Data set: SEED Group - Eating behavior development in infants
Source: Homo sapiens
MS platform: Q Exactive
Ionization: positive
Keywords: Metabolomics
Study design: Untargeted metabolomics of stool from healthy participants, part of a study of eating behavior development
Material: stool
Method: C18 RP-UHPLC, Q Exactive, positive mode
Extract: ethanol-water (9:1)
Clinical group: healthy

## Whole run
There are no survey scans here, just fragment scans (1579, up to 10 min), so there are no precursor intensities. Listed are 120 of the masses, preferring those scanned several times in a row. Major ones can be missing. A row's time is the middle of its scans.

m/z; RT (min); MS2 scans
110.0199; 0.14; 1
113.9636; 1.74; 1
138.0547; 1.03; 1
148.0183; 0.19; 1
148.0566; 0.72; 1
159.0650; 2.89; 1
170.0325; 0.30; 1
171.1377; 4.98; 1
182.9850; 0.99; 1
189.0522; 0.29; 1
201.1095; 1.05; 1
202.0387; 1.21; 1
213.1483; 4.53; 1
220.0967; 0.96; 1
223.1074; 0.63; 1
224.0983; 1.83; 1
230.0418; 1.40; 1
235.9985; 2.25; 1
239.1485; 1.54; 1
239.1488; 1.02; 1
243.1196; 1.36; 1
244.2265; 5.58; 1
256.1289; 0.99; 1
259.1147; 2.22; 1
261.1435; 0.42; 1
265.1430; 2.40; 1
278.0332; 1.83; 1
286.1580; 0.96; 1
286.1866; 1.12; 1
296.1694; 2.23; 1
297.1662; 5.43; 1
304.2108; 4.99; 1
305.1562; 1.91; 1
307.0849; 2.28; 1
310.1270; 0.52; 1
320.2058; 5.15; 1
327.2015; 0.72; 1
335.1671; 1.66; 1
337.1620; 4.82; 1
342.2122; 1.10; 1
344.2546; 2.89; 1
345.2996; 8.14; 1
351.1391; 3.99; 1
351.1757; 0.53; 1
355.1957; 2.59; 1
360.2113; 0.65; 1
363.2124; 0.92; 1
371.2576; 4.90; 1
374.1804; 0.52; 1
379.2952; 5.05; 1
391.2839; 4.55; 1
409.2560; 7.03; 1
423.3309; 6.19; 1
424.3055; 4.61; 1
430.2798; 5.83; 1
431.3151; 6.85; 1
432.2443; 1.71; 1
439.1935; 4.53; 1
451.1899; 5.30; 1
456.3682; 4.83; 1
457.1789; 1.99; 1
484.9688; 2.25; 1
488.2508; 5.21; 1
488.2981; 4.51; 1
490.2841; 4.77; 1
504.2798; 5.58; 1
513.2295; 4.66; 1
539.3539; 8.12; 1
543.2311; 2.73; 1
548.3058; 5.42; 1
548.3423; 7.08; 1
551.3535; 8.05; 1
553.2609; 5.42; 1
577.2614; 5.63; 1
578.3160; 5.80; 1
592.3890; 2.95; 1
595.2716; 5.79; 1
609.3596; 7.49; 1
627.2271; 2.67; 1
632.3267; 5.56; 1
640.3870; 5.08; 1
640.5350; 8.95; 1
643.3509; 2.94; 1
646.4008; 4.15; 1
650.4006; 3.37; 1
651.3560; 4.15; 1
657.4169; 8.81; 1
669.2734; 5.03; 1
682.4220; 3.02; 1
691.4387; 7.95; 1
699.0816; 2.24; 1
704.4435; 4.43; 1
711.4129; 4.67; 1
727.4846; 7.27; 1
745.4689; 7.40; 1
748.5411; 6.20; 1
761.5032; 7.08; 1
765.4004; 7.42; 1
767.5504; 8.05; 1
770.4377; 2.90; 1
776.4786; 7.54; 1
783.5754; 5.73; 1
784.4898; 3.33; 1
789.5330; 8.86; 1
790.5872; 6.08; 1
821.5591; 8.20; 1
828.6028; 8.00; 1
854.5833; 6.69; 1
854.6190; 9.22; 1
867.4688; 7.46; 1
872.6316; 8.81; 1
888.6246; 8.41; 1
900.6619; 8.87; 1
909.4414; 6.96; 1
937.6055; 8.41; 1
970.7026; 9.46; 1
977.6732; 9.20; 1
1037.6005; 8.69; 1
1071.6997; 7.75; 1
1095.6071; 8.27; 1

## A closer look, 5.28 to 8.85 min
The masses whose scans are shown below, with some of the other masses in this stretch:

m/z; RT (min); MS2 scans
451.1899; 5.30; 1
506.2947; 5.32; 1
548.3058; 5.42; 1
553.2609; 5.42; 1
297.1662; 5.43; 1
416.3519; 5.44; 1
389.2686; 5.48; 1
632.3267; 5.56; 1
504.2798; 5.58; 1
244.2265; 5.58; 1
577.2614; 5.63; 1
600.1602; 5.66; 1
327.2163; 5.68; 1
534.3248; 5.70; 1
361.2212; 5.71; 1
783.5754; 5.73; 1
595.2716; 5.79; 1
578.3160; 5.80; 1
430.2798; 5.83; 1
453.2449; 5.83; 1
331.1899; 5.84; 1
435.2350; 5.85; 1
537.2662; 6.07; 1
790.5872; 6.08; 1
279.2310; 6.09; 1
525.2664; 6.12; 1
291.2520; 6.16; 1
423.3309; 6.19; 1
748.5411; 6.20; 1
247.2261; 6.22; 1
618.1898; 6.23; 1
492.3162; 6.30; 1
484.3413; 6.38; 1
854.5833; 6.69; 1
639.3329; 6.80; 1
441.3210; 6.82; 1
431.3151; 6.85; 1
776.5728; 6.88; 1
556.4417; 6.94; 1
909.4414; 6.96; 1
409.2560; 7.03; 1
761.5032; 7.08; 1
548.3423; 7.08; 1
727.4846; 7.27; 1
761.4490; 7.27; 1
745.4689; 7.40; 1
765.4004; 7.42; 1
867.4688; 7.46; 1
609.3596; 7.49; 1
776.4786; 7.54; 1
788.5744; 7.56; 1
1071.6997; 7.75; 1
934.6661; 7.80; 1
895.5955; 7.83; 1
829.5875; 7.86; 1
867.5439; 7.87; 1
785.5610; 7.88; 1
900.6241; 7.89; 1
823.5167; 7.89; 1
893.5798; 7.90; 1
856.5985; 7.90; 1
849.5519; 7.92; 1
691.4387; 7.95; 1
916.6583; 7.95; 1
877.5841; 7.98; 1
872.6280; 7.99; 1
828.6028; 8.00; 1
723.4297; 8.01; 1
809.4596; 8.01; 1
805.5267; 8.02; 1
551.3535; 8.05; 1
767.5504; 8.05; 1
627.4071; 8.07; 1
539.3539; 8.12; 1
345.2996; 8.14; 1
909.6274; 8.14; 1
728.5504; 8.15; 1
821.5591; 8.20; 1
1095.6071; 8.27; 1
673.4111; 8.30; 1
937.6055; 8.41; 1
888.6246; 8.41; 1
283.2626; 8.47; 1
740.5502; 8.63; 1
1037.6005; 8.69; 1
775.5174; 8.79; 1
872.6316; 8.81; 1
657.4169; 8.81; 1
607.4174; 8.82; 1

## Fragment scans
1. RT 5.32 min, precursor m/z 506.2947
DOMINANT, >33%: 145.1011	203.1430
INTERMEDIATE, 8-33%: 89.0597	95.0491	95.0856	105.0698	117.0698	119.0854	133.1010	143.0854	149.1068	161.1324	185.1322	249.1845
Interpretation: C24H44NO10+; most likely C24H40O10 as [M+NH4]+. No structure assigned. Estimated probability 0.92.
Fragment ions:
- m/z 249.1845 C16H25O2+
- m/z 203.1430 C14H19O+
- m/z 185.1322 C14H17+
- m/z 161.1324 C12H17+
- m/z 145.1011 C11H13+
- m/z 143.0854 C11H11+
- m/z 119.0854 C9H11+
- m/z 117.0698 C9H9+
- m/z 105.0698 C8H9+
- m/z 95.0856 C7H11+
- m/z 95.0491 C6H7O+
- m/z 89.0597 C4H9O2+

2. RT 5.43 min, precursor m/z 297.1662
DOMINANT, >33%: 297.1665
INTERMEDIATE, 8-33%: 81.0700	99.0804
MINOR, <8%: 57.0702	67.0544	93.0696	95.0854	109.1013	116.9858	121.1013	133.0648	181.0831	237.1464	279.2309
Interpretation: Ion formula C14H26NaO5+; adduct and structure open. Another ion of the same compound would help confirm this. Estimated probability 0.95.
Fragment ions:
- m/z 297.1665 C14H26NaO5+ precursor
- m/z 237.1464 C12H22NaO3+ (C2H4O2 lost)
- m/z 181.0831 C8H14NaO3+
- m/z 133.0648 C9H9O+
- m/z 121.1013 C9H13+
- m/z 109.1013 C8H13+
- m/z 99.0804 C6H11O+
- m/z 95.0854 C7H11+
- m/z 93.0696 C7H9+
- m/z 81.0700 C6H9+
- m/z 67.0544 C5H7+
- m/z 57.0702 C4H9+

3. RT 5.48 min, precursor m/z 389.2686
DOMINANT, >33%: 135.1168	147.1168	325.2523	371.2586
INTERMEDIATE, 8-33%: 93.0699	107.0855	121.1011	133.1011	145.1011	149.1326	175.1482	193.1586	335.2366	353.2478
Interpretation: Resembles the [M+H-H2O]+ spectrum of Deoxycholic acid (CC(CCC(=O)O)C1CCC2C3CCC4CC(O)CCC4(C)C3CC(O)C12C, m/z 375.2894); the precursor differs by +O -H2. That gives C24H37O4+. Treat the relationship as a lead only.
Fragment ions:
- m/z 371.2586 C24H35O3+ (H2O lost)
- m/z 353.2478 C24H33O2+ (2 H2O lost)
- m/z 335.2366 C24H31O+ (3 H2O lost)
- m/z 325.2523 C23H33O+ (CH2O2 + H2O lost)
- m/z 175.1482 C13H19+
- m/z 149.1326 C11H17+
- m/z 147.1168 C11H15+
- m/z 145.1011 C11H13+
- m/z 135.1168 C10H15+
- m/z 121.1011 C9H13+
- m/z 107.0855 C8H11+
- m/z 93.0699 C7H9+

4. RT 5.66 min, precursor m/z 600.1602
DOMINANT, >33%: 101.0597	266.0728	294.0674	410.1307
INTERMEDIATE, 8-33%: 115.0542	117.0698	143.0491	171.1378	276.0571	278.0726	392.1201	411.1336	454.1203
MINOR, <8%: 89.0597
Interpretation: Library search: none. No formula scored well. Precursor loses C12H20O10 to 276.0571. Fragments with one fitting formula: 117.0698 C9H9+, 115.0542 C9H7+, 101.0597 C5H9O2+, 89.0597 C4H9O2+.

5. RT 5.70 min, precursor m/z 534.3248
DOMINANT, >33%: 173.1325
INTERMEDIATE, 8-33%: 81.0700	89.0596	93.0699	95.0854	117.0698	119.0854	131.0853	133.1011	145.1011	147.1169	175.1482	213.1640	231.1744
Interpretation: C26H48NO10+; most likely C26H44O10 as [M+NH4]+. No structure assigned. Estimated probability 0.78.
Fragment ions:
- m/z 231.1744 C16H23O+
- m/z 213.1640 C16H21+
- m/z 175.1482 C13H19+
- m/z 173.1325 C13H17+
- m/z 147.1169 C11H15+
- m/z 145.1011 C11H13+
- m/z 131.0853 C10H11+
- m/z 119.0854 C9H11+
- m/z 117.0698 C9H9+
- m/z 95.0854 C7H11+
- m/z 93.0699 C7H9+
- m/z 89.0596 C4H9O2+
- m/z 81.0700 C6H9+

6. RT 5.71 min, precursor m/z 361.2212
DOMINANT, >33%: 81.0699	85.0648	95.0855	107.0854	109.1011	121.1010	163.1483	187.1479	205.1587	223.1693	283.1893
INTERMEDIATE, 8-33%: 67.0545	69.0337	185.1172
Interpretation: C18H33O7+; most likely C18H32O7 as [M+H]+. No structure assigned. Another ion of the same compound would help confirm this. Estimated probability 0.91.
Fragment ions:
- m/z 283.1893 C16H27O4+ (C2H6O3 lost)
- m/z 223.1693 C14H23O2+
- m/z 187.1479 C14H19+
- m/z 185.1172 C10H17O3+
- m/z 163.1483 C12H19+
- m/z 121.1010 C9H13+
- m/z 109.1011 C8H13+
- m/z 107.0854 C8H11+
- m/z 95.0855 C7H11+
- m/z 85.0648 C5H9O+
- m/z 81.0699 C6H9+
- m/z 69.0337 C4H5O+
- m/z 67.0545 C5H7+

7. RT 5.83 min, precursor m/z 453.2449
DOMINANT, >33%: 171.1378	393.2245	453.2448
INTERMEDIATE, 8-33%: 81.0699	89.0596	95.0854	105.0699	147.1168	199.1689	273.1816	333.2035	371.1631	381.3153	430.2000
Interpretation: Ion formula C22H38NaO8+; adduct and structure open. Another ion of the same compound would help confirm this. Estimated probability 0.92.
Fragment ions:
- m/z 453.2448 C22H38NaO8+ precursor
- m/z 393.2245 C20H34NaO6+ (C2H4O2 lost)
- m/z 333.2035 C18H30NaO4+
- m/z 273.1816 C16H26NaO2+
- m/z 199.1689 C12H23O2+
- m/z 171.1378 C10H19O2+
- m/z 147.1168 C11H15+
- m/z 105.0699 C8H9+
- m/z 95.0854 C7H11+
- m/z 89.0596 C4H9O2+
- m/z 81.0699 C6H9+

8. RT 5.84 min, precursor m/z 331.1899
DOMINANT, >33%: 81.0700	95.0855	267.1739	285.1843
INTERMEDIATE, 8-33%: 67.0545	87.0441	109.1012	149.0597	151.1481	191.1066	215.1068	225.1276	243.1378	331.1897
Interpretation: Ion formula C20H27O4+; adduct and structure open. Estimated probability 1.00.
Fragment ions:
- m/z 331.1897 C20H27O4+ precursor
- m/z 285.1843 C19H25O2+ (CH2O2 lost)
- m/z 267.1739 C19H23O+ (CH2O2 + H2O lost)
- m/z 243.1378 C16H19O2+ (C4H8O2 lost)
- m/z 225.1276 C16H17O+
- m/z 215.1068 C14H15O2+
- m/z 191.1066 C12H15O2+
- m/z 151.1481 C11H19+
- m/z 149.0597 C9H9O2+
- m/z 109.1012 C8H13+
- m/z 95.0855 C7H11+
- m/z 87.0441 C4H7O2+
- m/z 81.0700 C6H9+
- m/z 67.0545 C5H7+

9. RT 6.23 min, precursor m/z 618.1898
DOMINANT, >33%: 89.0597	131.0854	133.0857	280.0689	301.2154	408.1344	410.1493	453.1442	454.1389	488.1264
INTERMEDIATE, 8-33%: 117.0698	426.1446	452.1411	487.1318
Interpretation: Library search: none. Formula candidates: C21H37N3O16P+, score 0.11. Fragments with one fitting formula: 131.0854 C10H11+, 117.0698 C9H9+, 89.0597 C4H9O2+. Possible markers: 89.0597 (polyethylene glycol unit).

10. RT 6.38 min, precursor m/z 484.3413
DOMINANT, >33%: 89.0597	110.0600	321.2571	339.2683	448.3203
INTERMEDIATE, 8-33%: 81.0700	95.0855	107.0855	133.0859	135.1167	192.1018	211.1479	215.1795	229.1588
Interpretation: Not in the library, but it fragments like Phe-DCA (CC(CCC(=O)NC(Cc1ccccc1)C(=O)O)C1CCC2C3CCC4CC(O)CCC4(C)C3CC(O)C12C) offset by -56.0262 = -C3H4O. Likely C30H45NO4, observed as [M+H]+. Treat the relationship as a lead only.
Fragment ions:
- m/z 448.3203 C30H42NO2+ (2 H2O lost)
- m/z 339.2683 C24H35O+
- m/z 321.2571 C24H33+
- m/z 229.1588 C16H21O+
- m/z 215.1795 C16H23+
- m/z 211.1479 C16H19+
- m/z 192.1018 C11H14NO2+
- m/z 135.1167 C10H15+
- m/z 110.0600 C6H8NO+
- m/z 107.0855 C8H11+
- m/z 95.0855 C7H11+
- m/z 81.0700 C6H9+

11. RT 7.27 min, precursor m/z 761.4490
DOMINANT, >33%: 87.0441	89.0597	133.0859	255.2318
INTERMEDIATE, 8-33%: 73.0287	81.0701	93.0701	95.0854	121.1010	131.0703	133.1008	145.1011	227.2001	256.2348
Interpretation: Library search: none. No formula scored well. Fragments with one fitting formula: 145.1011 C11H13+, 131.0703 C6H11O3+, 121.1010 C9H13+, 95.0854 C7H11+, 93.0701 C7H9+, 89.0597 C4H9O2+, 87.0441 C4H7O2+, 81.0701 C6H9+, 73.0287 C3H5O2+. Possible markers: 89.0597 (polyethylene glycol unit).

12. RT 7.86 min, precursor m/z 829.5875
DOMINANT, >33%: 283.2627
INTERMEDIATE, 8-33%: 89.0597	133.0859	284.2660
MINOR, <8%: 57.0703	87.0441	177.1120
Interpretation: Tentatively CCCCCCCCCCCCCCCC(=O)OCCOCCOCCOCCOCCOCCOCCOCCOCCOCCOCCOCCOCCO or a related isomer (C42H84O15, [M+H]+). Estimated probability 0.66.
Fragment ions:
- m/z 283.2627 C18H35O2+
- m/z 89.0597 C4H9O2+

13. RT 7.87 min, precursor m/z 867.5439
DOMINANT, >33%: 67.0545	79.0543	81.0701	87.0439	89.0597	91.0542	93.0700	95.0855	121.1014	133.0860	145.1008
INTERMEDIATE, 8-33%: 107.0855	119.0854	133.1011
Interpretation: Elutes with scan 12, and the two masses fit one molecule, C42H84O15, as [M+H]+ there and [M+K]+ here. Tentatively CCCCCCCCCCCCCCCC(=O)OCCOCCOCCOCCOCCOCCOCCOCCOCCOCCOCCOCCOCCO or a related isomer (C42H84O15, [M+K]+). Another ion of the same compound would help confirm this. Estimated probability 0.53.
Fragment ions:
- m/z 145.1008 C11H13+
- m/z 121.1014 C9H13+
- m/z 119.0854 C9H11+
- m/z 107.0855 C8H11+
- m/z 95.0855 C7H11+
- m/z 93.0700 C7H9+
- m/z 91.0542 C7H7+
- m/z 89.0597 C4H9O2+
- m/z 87.0439 C4H7O2+
- m/z 81.0701 C6H9+
- m/z 79.0543 C6H7+
- m/z 67.0545 C5H7+

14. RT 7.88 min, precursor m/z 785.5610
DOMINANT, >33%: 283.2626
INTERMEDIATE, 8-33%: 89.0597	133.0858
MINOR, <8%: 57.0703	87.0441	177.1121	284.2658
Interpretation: [M+H]+ of C40H80O14; probably CCCCCCCCCCCCCCCC(=O)OCCOCCOCCOCCOCCOCCOCCOCCOCCOCCOCCOCCO or a near isomer. Estimated probability 0.72.
Fragment ions:
- m/z 283.2626 C18H35O2+
- m/z 89.0597 C4H9O2+

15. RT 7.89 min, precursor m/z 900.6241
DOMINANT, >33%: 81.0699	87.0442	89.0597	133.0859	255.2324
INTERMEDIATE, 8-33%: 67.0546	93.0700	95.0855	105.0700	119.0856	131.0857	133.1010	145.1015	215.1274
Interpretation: Tentative composition C45H90NO16+. A better scan would help confirm this. Estimated probability 0.69.
Fragment ions:
- m/z 255.2324 C16H31O2+
- m/z 215.1274 C11H19O4+
- m/z 145.1015 C11H13+
- m/z 131.0857 C10H11+
- m/z 119.0856 C9H11+
- m/z 105.0700 C8H9+
- m/z 95.0855 C7H11+
- m/z 93.0700 C7H9+
- m/z 89.0597 C4H9O2+
- m/z 87.0442 C4H7O2+
- m/z 81.0699 C6H9+
- m/z 67.0546 C5H7+
Possible structures for C45H86O16 [M+NH4]+ (probability):
- CCCCCCCCCCCCCC(=O)OCCOCCOCCOCCOCCOCCOCCOCCOCCOCCOCCOC(=O)CCCCCCCC(=O)O (in silico), p=0.11
- something else, p=0.89

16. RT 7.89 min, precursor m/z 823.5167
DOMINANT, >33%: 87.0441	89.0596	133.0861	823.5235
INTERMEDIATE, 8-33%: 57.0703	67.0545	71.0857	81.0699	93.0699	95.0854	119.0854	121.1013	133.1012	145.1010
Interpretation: Appears at about the same time as scan 14, and together they fit one molecule, C40H80O14, as [M+H]+ there and [M+K]+ here. Tentatively CCCCCCCCCCCCCCCC(=O)OCCOCCOCCOCCOCCOCCOCCOCCOCCOCCOCCOCCO or a related isomer (C40H80O14, [M+K]+). Another ion of the same compound would help confirm this. Estimated probability 0.62.
Fragment ions:
- m/z 823.5235 C40H80KO14+ precursor
- m/z 145.1010 C11H13+
- m/z 121.1013 C9H13+
- m/z 119.0854 C9H11+
- m/z 95.0854 C7H11+
- m/z 93.0699 C7H9+
- m/z 89.0596 C4H9O2+
- m/z 87.0441 C4H7O2+
- m/z 81.0699 C6H9+
- m/z 71.0857 C5H11+
- m/z 67.0545 C5H7+
- m/z 57.0703 C4H9+

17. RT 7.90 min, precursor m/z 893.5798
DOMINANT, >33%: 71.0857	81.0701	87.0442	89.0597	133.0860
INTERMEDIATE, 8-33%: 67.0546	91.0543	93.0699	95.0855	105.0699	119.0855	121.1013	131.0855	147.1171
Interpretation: Tentative composition C44H86NaO16+. Another ion of the same compound would help confirm this. Estimated probability 0.76.
Fragment ions:
- m/z 147.1171 C11H15+
- m/z 131.0855 C10H11+
- m/z 121.1013 C9H13+
- m/z 119.0855 C9H11+
- m/z 105.0699 C8H9+
- m/z 95.0855 C7H11+
- m/z 93.0699 C7H9+
- m/z 91.0543 C7H7+
- m/z 89.0597 C4H9O2+
- m/z 87.0442 C4H7O2+
- m/z 81.0701 C6H9+
- m/z 71.0857 C5H11+
- m/z 67.0546 C5H7+

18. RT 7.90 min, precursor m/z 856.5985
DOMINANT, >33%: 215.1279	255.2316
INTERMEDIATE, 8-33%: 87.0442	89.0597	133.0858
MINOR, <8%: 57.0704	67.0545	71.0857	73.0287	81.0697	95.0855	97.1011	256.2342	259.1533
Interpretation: C43H86NO15+; most likely C43H82O15 as [M+NH4]+. No structure assigned. Estimated probability 0.87.
Fragment ions:
- m/z 259.1533 C13H23O5+
- m/z 255.2316 C16H31O2+
- m/z 215.1279 C11H19O4+
- m/z 97.1011 C7H13+
- m/z 95.0855 C7H11+
- m/z 89.0597 C4H9O2+
- m/z 87.0442 C4H7O2+
- m/z 81.0697 C6H9+
- m/z 73.0287 C3H5O2+
- m/z 71.0857 C5H11+
- m/z 67.0545 C5H7+
- m/z 57.0704 C4H9+
Possible structures for C43H82O15 [M+NH4]+ (probability):
- CCCCCCCCCCCCCC(=O)OCCOCCOCCOCCOCCOCCOCCOCCOCCOCCOC(=O)CCCCCCCC(=O)O (in silico), p=0.13
- something else, p=0.87

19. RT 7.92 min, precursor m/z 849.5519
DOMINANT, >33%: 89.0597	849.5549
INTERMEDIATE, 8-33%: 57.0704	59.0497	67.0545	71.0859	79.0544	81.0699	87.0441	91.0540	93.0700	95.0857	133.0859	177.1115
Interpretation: Tentatively CCCCCCCCCC(=O)OCCOCCOCCOCCOCCOCCOCCOCCOCCOCCOCCOCCOC(=O)CCCCCCC or a related isomer (C42H82O15, [M+Na]+). Another ion of the same compound would help confirm this. Estimated probability 0.51.
Fragment ions:
- m/z 849.5549 C42H82NaO15+ precursor
- m/z 177.1115 C8H17O4+
- m/z 95.0857 C7H11+
- m/z 93.0700 C7H9+
- m/z 91.0540 C7H7+
- m/z 89.0597 C4H9O2+
- m/z 87.0441 C4H7O2+
- m/z 81.0699 C6H9+
- m/z 79.0544 C6H7+
- m/z 71.0859 C5H11+
- m/z 67.0545 C5H7+
- m/z 59.0497 C3H7O+
- m/z 57.0704 C4H9+

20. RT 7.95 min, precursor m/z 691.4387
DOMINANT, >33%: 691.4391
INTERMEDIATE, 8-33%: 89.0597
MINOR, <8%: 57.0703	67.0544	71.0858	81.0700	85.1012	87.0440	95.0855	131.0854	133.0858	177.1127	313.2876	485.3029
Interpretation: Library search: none. No formula scored well. Fragments with one fitting formula: 131.0854 C10H11+, 95.0855 C7H11+, 89.0597 C4H9O2+, 87.0440 C4H7O2+, 85.1012 C6H13+, 81.0700 C6H9+, 71.0858 C5H11+, 67.0544 C5H7+, 57.0703 C4H9+. Possible markers: 89.0597 (polyethylene glycol unit).

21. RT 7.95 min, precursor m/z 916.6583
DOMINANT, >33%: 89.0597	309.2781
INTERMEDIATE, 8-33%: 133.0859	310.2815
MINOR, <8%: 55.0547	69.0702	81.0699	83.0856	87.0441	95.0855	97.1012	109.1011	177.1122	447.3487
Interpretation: [M+NH4]+ of C46H90O16; probably CCCCCCCCC=CCCCCCCCC(=O)OCCOCCOCCOCCOCCOCCOCCOCCOCCOCCOCCOCCOCCOCCO or a near isomer. Estimated probability 0.74.
Fragment ions:
- m/z 309.2781 C20H37O2+
- m/z 177.1122 C8H17O4+
- m/z 95.0855 C7H11+
- m/z 89.0597 C4H9O2+
- m/z 87.0441 C4H7O2+

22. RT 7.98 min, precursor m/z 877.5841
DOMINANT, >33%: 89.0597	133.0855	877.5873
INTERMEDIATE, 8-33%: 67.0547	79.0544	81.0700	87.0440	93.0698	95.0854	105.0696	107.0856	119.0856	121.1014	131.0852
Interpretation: Tentative composition C44H86NaO15+. Another ion of the same compound would help confirm this. Estimated probability 0.68.
Fragment ions:
- m/z 877.5873 C44H86NaO15+ precursor
- m/z 131.0852 C10H11+
- m/z 121.1014 C9H13+
- m/z 119.0856 C9H11+
- m/z 107.0856 C8H11+
- m/z 105.0696 C8H9+
- m/z 95.0854 C7H11+
- m/z 93.0698 C7H9+
- m/z 89.0597 C4H9O2+
- m/z 87.0440 C4H7O2+
- m/z 81.0700 C6H9+
- m/z 79.0544 C6H7+
- m/z 67.0547 C5H7+

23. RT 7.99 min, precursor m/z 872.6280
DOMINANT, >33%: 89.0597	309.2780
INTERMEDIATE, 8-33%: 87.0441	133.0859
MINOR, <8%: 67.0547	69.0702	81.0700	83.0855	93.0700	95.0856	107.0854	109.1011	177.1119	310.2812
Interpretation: C44H90NO15+; most likely C44H86O15 as [M+NH4]+. No structure assigned. Estimated probability 0.71.
Fragment ions:
- m/z 309.2780 C20H37O2+
- m/z 177.1119 C8H17O4+
- m/z 109.1011 C8H13+
- m/z 95.0856 C7H11+
- m/z 89.0597 C4H9O2+
- m/z 87.0441 C4H7O2+
- m/z 81.0700 C6H9+
- m/z 69.0702 C5H9+
- m/z 67.0547 C5H7+
Possible structures for C44H86O15 [M+NH4]+ (probability):
- CCCCCCCCC=CCCCCCCCC(=O)OCCOCCOCCOCCOCCOCCOCCOCCOCCOCCOCCOCCOCCO (in silico), p=0.19
- something else, p=0.81

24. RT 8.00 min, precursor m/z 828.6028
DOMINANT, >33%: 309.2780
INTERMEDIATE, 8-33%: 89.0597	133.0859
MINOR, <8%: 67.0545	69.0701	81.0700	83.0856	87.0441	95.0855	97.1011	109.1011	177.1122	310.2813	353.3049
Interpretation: Tentatively CCCCCCCCC=CCCCCCCCC(=O)OCCOCCOCCOCCOCCOCCOCCOCCOCCOCCOCCOCCO or a related isomer (C42H82O14, [M+NH4]+). Estimated probability 0.69.
Fragment ions:
- m/z 309.2780 C20H37O2+
- m/z 177.1122 C8H17O4+
- m/z 95.0855 C7H11+
- m/z 89.0597 C4H9O2+
- m/z 69.0701 C5H9+

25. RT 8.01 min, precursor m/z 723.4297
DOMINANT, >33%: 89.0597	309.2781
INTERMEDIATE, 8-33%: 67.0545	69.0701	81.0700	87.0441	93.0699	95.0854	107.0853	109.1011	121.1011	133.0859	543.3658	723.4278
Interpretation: Tentative composition C39H63O12+. A better scan would help confirm this. Estimated probability 0.70.
Fragment ions:
- m/z 723.4278 C39H63O12+ precursor
- m/z 543.3658 C33H51O6+
- m/z 309.2781 C20H37O2+
- m/z 121.1011 C9H13+
- m/z 109.1011 C8H13+
- m/z 107.0853 C8H11+
- m/z 95.0854 C7H11+
- m/z 93.0699 C7H9+
- m/z 89.0597 C4H9O2+
- m/z 87.0441 C4H7O2+
- m/z 81.0700 C6H9+
- m/z 69.0701 C5H9+
- m/z 67.0545 C5H7+

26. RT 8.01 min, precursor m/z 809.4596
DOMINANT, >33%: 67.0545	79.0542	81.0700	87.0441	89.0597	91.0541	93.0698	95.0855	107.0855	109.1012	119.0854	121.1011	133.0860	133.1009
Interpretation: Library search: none. No formula scored well. Fragments with one fitting formula: 121.1011 C9H13+, 119.0854 C9H11+, 109.1012 C8H13+, 107.0855 C8H11+, 95.0855 C7H11+, 93.0698 C7H9+, 91.0541 C7H7+, 89.0597 C4H9O2+, 87.0441 C4H7O2+, 81.0700 C6H9+, 79.0542 C6H7+, 67.0545 C5H7+. Possible markers: 91.0541 (benzyl or tropylium), 89.0597 (polyethylene glycol unit).

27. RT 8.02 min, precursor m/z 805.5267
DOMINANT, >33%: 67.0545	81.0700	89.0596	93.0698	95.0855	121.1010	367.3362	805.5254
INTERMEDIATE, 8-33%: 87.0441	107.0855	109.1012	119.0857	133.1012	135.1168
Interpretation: Tentatively CCCCCCCCCCCC(=O)OCCOCCOCCOCCOCCOCCOCCOCCOCCOCCOCCOC(=O)CCCCC or a related isomer (C40H78O14, [M+Na]+). Another ion of the same compound would help confirm this. Estimated probability 0.51.
Fragment ions:
- m/z 805.5254 C40H78NaO14+ precursor
- m/z 367.3362 C27H43+
- m/z 135.1168 C10H15+
- m/z 121.1010 C9H13+
- m/z 119.0857 C9H11+
- m/z 109.1012 C8H13+
- m/z 107.0855 C8H11+
- m/z 95.0855 C7H11+
- m/z 93.0698 C7H9+
- m/z 89.0596 C4H9O2+
- m/z 87.0441 C4H7O2+
- m/z 81.0700 C6H9+
- m/z 67.0545 C5H7+

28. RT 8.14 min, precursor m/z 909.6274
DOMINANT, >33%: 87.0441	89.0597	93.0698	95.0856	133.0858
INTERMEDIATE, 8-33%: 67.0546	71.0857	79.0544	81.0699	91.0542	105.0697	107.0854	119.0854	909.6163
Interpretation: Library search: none. No formula scored well. Fragments with one fitting formula: 119.0854 C9H11+, 107.0854 C8H11+, 105.0697 C8H9+, 95.0856 C7H11+, 93.0698 C7H9+, 91.0542 C7H7+, 89.0597 C4H9O2+, 87.0441 C4H7O2+, 81.0699 C6H9+, 79.0544 C6H7+, 71.0857 C5H11+, 67.0546 C5H7+. Possible markers: 91.0542 (benzyl or tropylium), 89.0597 (polyethylene glycol unit).

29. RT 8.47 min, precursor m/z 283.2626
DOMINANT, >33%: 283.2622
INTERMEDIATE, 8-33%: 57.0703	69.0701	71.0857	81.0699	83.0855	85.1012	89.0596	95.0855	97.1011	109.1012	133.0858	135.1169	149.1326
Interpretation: Ion formula C18H35O2+; adduct and structure open. Estimated probability 1.00.
Fragment ions:
- m/z 283.2622 C18H35O2+ precursor
- m/z 149.1326 C11H17+
- m/z 135.1169 C10H15+
- m/z 109.1012 C8H13+
- m/z 97.1011 C7H13+
- m/z 95.0855 C7H11+
- m/z 85.1012 C6H13+
- m/z 83.0855 C6H11+
- m/z 81.0699 C6H9+
- m/z 71.0857 C5H11+
- m/z 69.0701 C5H9+
- m/z 57.0703 C4H9+

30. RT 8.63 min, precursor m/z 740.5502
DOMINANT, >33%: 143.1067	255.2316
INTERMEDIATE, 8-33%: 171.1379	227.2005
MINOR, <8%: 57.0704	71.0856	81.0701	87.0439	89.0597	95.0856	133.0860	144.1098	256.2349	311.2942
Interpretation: C38H78NO12+; most likely C38H74O12 as [M+NH4]+. No structure assigned. Estimated probability 0.99. Class: Glycerolipids.
Fragment ions:
- m/z 311.2942 C20H39O2+
- m/z 255.2316 C16H31O2+
- m/z 227.2005 C14H27O2+
- m/z 171.1379 C10H19O2+
- m/z 143.1067 C8H15O2+
- m/z 89.0597 C4H9O2+
- m/z 87.0439 C4H7O2+
- m/z 71.0856 C5H11+
Possible structures for C38H74O12 [M+NH4]+ (probability):
- CCCCCCCCCCCCCC(=O)OCCOCCOCCOCCOCCOCCOCCOCCOCCOC(=O)CCCCC (in silico), p=0.22
- something else, p=0.78

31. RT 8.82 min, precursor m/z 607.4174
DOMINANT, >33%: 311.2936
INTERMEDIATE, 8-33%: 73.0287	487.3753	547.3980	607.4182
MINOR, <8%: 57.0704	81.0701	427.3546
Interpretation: C33H60NaO8+; most likely C33H60O8 as [M+Na]+. No structure assigned. Estimated probability 0.92.
Fragment ions:
- m/z 607.4182 C33H60NaO8+ precursor
- m/z 427.3546 C27H48NaO2+
- m/z 311.2936 C20H39O2+
- m/z 73.0287 C3H5O2+

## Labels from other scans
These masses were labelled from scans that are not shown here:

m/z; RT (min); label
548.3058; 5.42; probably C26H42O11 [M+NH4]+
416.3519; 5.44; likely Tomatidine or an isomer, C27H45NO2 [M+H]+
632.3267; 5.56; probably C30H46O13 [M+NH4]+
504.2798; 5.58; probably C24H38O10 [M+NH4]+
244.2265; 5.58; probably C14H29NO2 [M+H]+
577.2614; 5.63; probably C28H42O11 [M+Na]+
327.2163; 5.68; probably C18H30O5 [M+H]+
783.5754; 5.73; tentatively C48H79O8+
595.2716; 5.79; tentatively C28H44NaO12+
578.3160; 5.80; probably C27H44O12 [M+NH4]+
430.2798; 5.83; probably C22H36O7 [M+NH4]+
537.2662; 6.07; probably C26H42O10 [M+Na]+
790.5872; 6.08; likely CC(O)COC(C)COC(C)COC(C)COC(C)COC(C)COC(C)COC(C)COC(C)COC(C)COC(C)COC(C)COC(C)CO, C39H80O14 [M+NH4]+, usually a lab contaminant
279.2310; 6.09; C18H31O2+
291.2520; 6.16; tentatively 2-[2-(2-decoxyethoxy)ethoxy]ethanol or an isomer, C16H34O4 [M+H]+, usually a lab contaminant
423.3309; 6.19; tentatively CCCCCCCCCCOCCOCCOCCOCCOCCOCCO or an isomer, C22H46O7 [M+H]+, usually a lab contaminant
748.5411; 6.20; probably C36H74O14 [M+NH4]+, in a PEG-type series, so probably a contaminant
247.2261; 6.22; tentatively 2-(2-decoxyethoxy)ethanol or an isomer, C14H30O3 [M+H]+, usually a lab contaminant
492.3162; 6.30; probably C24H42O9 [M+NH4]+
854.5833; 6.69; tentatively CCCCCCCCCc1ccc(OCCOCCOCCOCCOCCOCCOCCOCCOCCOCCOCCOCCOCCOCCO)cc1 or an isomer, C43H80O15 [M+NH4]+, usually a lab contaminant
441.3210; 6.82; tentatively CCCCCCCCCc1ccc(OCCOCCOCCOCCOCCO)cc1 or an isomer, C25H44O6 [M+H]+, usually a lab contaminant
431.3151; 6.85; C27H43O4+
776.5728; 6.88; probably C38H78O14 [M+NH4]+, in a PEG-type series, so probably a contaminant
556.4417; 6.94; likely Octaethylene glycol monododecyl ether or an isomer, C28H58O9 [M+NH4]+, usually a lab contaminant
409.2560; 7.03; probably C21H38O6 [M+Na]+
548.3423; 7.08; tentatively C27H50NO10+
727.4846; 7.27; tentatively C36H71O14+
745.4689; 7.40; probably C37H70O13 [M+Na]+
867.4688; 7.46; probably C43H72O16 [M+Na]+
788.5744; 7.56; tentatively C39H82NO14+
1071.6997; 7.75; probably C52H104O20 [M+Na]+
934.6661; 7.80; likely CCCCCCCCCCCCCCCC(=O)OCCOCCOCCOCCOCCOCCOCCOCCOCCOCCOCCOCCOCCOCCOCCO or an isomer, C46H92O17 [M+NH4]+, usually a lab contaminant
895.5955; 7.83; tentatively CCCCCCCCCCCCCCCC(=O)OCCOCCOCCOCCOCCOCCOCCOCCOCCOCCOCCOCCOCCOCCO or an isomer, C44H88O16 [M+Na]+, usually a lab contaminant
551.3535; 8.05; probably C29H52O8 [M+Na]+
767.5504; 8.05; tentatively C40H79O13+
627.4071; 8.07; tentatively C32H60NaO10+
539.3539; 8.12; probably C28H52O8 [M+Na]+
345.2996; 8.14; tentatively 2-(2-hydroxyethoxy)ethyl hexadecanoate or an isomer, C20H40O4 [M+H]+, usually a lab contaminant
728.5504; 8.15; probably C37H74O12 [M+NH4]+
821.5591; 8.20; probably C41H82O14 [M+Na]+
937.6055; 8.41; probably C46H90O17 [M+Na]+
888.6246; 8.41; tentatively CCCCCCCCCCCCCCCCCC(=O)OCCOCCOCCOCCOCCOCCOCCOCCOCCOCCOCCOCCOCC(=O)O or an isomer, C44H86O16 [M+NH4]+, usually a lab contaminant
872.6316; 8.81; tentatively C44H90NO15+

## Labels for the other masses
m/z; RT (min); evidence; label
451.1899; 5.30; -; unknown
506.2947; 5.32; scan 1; probably C24H40O10 [M+NH4]+
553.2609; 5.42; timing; probably [M+Na]+ of the molecule that gives 548.3058 (C26H42O11)
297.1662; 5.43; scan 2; probably C14H26NaO5+
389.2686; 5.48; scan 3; C24H37O4+
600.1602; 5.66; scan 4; unknown
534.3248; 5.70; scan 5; probably C26H44O10 [M+NH4]+
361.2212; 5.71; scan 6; probably C18H32O7 [M+H]+
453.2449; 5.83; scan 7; probably C22H38NaO8+
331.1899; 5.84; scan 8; C20H27O4+
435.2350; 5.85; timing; probably [M+Na]+ of the molecule that gives 430.2798 (C22H36O7)
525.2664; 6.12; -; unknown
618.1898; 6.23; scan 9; unknown
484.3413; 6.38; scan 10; probably C30H45NO4 [M+H]+
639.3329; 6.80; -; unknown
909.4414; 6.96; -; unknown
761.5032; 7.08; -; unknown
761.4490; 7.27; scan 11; unknown
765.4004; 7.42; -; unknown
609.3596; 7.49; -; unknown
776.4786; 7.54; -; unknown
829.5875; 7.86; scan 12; tentatively CCCCCCCCCCCCCCCC(=O)OCCOCCOCCOCCOCCOCCOCCOCCOCCOCCOCCOCCOCCO or an isomer, C42H84O15 [M+H]+, usually a lab contaminant
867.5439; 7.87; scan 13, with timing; probably [M+K]+ of the molecule that gives 829.5875 (C42H84O15), usually a lab contaminant
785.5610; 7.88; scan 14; likely CCCCCCCCCCCCCCCC(=O)OCCOCCOCCOCCOCCOCCOCCOCCOCCOCCOCCOCCO or an isomer, C40H80O14 [M+H]+, usually a lab contaminant
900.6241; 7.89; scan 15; tentatively C45H90NO16+
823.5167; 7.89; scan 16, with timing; probably [M+K]+ of the molecule that gives 785.5610 (C40H80O14), usually a lab contaminant
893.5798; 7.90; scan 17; tentatively C44H86NaO16+, in a PEG-type series, so probably a contaminant
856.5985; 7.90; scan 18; probably C43H82O15 [M+NH4]+
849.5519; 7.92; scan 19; tentatively CCCCCCCCCC(=O)OCCOCCOCCOCCOCCOCCOCCOCCOCCOCCOCCOCCOC(=O)CCCCCCC or an isomer, C42H82O15 [M+Na]+, usually a lab contaminant
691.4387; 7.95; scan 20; unknown
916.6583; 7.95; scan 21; likely CCCCCCCCC=CCCCCCCCC(=O)OCCOCCOCCOCCOCCOCCOCCOCCOCCOCCOCCOCCOCCOCCO or an isomer, C46H90O16 [M+NH4]+, usually a lab contaminant
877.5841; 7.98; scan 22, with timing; probably [M+Na]+ of the molecule that gives 872.6280 (C44H86O15)
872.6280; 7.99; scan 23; probably C44H86O15 [M+NH4]+
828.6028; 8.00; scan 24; tentatively CCCCCCCCC=CCCCCCCCC(=O)OCCOCCOCCOCCOCCOCCOCCOCCOCCOCCOCCOCCO or an isomer, C42H82O14 [M+NH4]+, usually a lab contaminant
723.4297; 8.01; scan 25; tentatively C39H63O12+
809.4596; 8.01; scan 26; unknown
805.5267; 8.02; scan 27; tentatively CCCCCCCCCCCC(=O)OCCOCCOCCOCCOCCOCCOCCOCCOCCOCCOCCOC(=O)CCCCC or an isomer, C40H78O14 [M+Na]+, usually a lab contaminant
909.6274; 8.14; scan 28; unknown
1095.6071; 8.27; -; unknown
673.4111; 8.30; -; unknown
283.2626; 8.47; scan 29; C18H35O2+
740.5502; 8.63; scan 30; probably C38H74O12 [M+NH4]+
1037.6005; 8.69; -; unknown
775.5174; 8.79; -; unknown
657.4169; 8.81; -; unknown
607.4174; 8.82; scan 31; probably C33H60O8 [M+Na]+

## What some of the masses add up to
- At 5.42 min, 2 masses probably come from one molecule, C26H42O11: 548.3058 [M+NH4]+ and 553.2609 [M+Na]+.
- At 5.83 min, 2 masses probably come from one molecule, C22H36O7: 430.2798 [M+NH4]+ and 435.2350 [M+Na]+.
- At 7.86 min, 2 masses probably come from one molecule, tentatively CCCCCCCCCCCCCCCC(=O)OCCOCCOCCOCCOCCOCCOCCOCCOCCOCCOCCOCCOCCO or an isomer (C42H84O15), usually a lab contaminant: 829.5875 [M+H]+ and 867.5439 [M+K]+.
- At 7.88 min, 2 masses probably come from one molecule, likely CCCCCCCCCCCCCCCC(=O)OCCOCCOCCOCCOCCOCCOCCOCCOCCOCCOCCOCCO or an isomer (C40H80O14), usually a lab contaminant: 785.5610 [M+H]+ and 823.5167 [M+K]+.
- At 7.99 min, 2 masses probably come from one molecule, C44H86O15: 872.6280 [M+NH4]+ and 877.5841 [M+Na]+.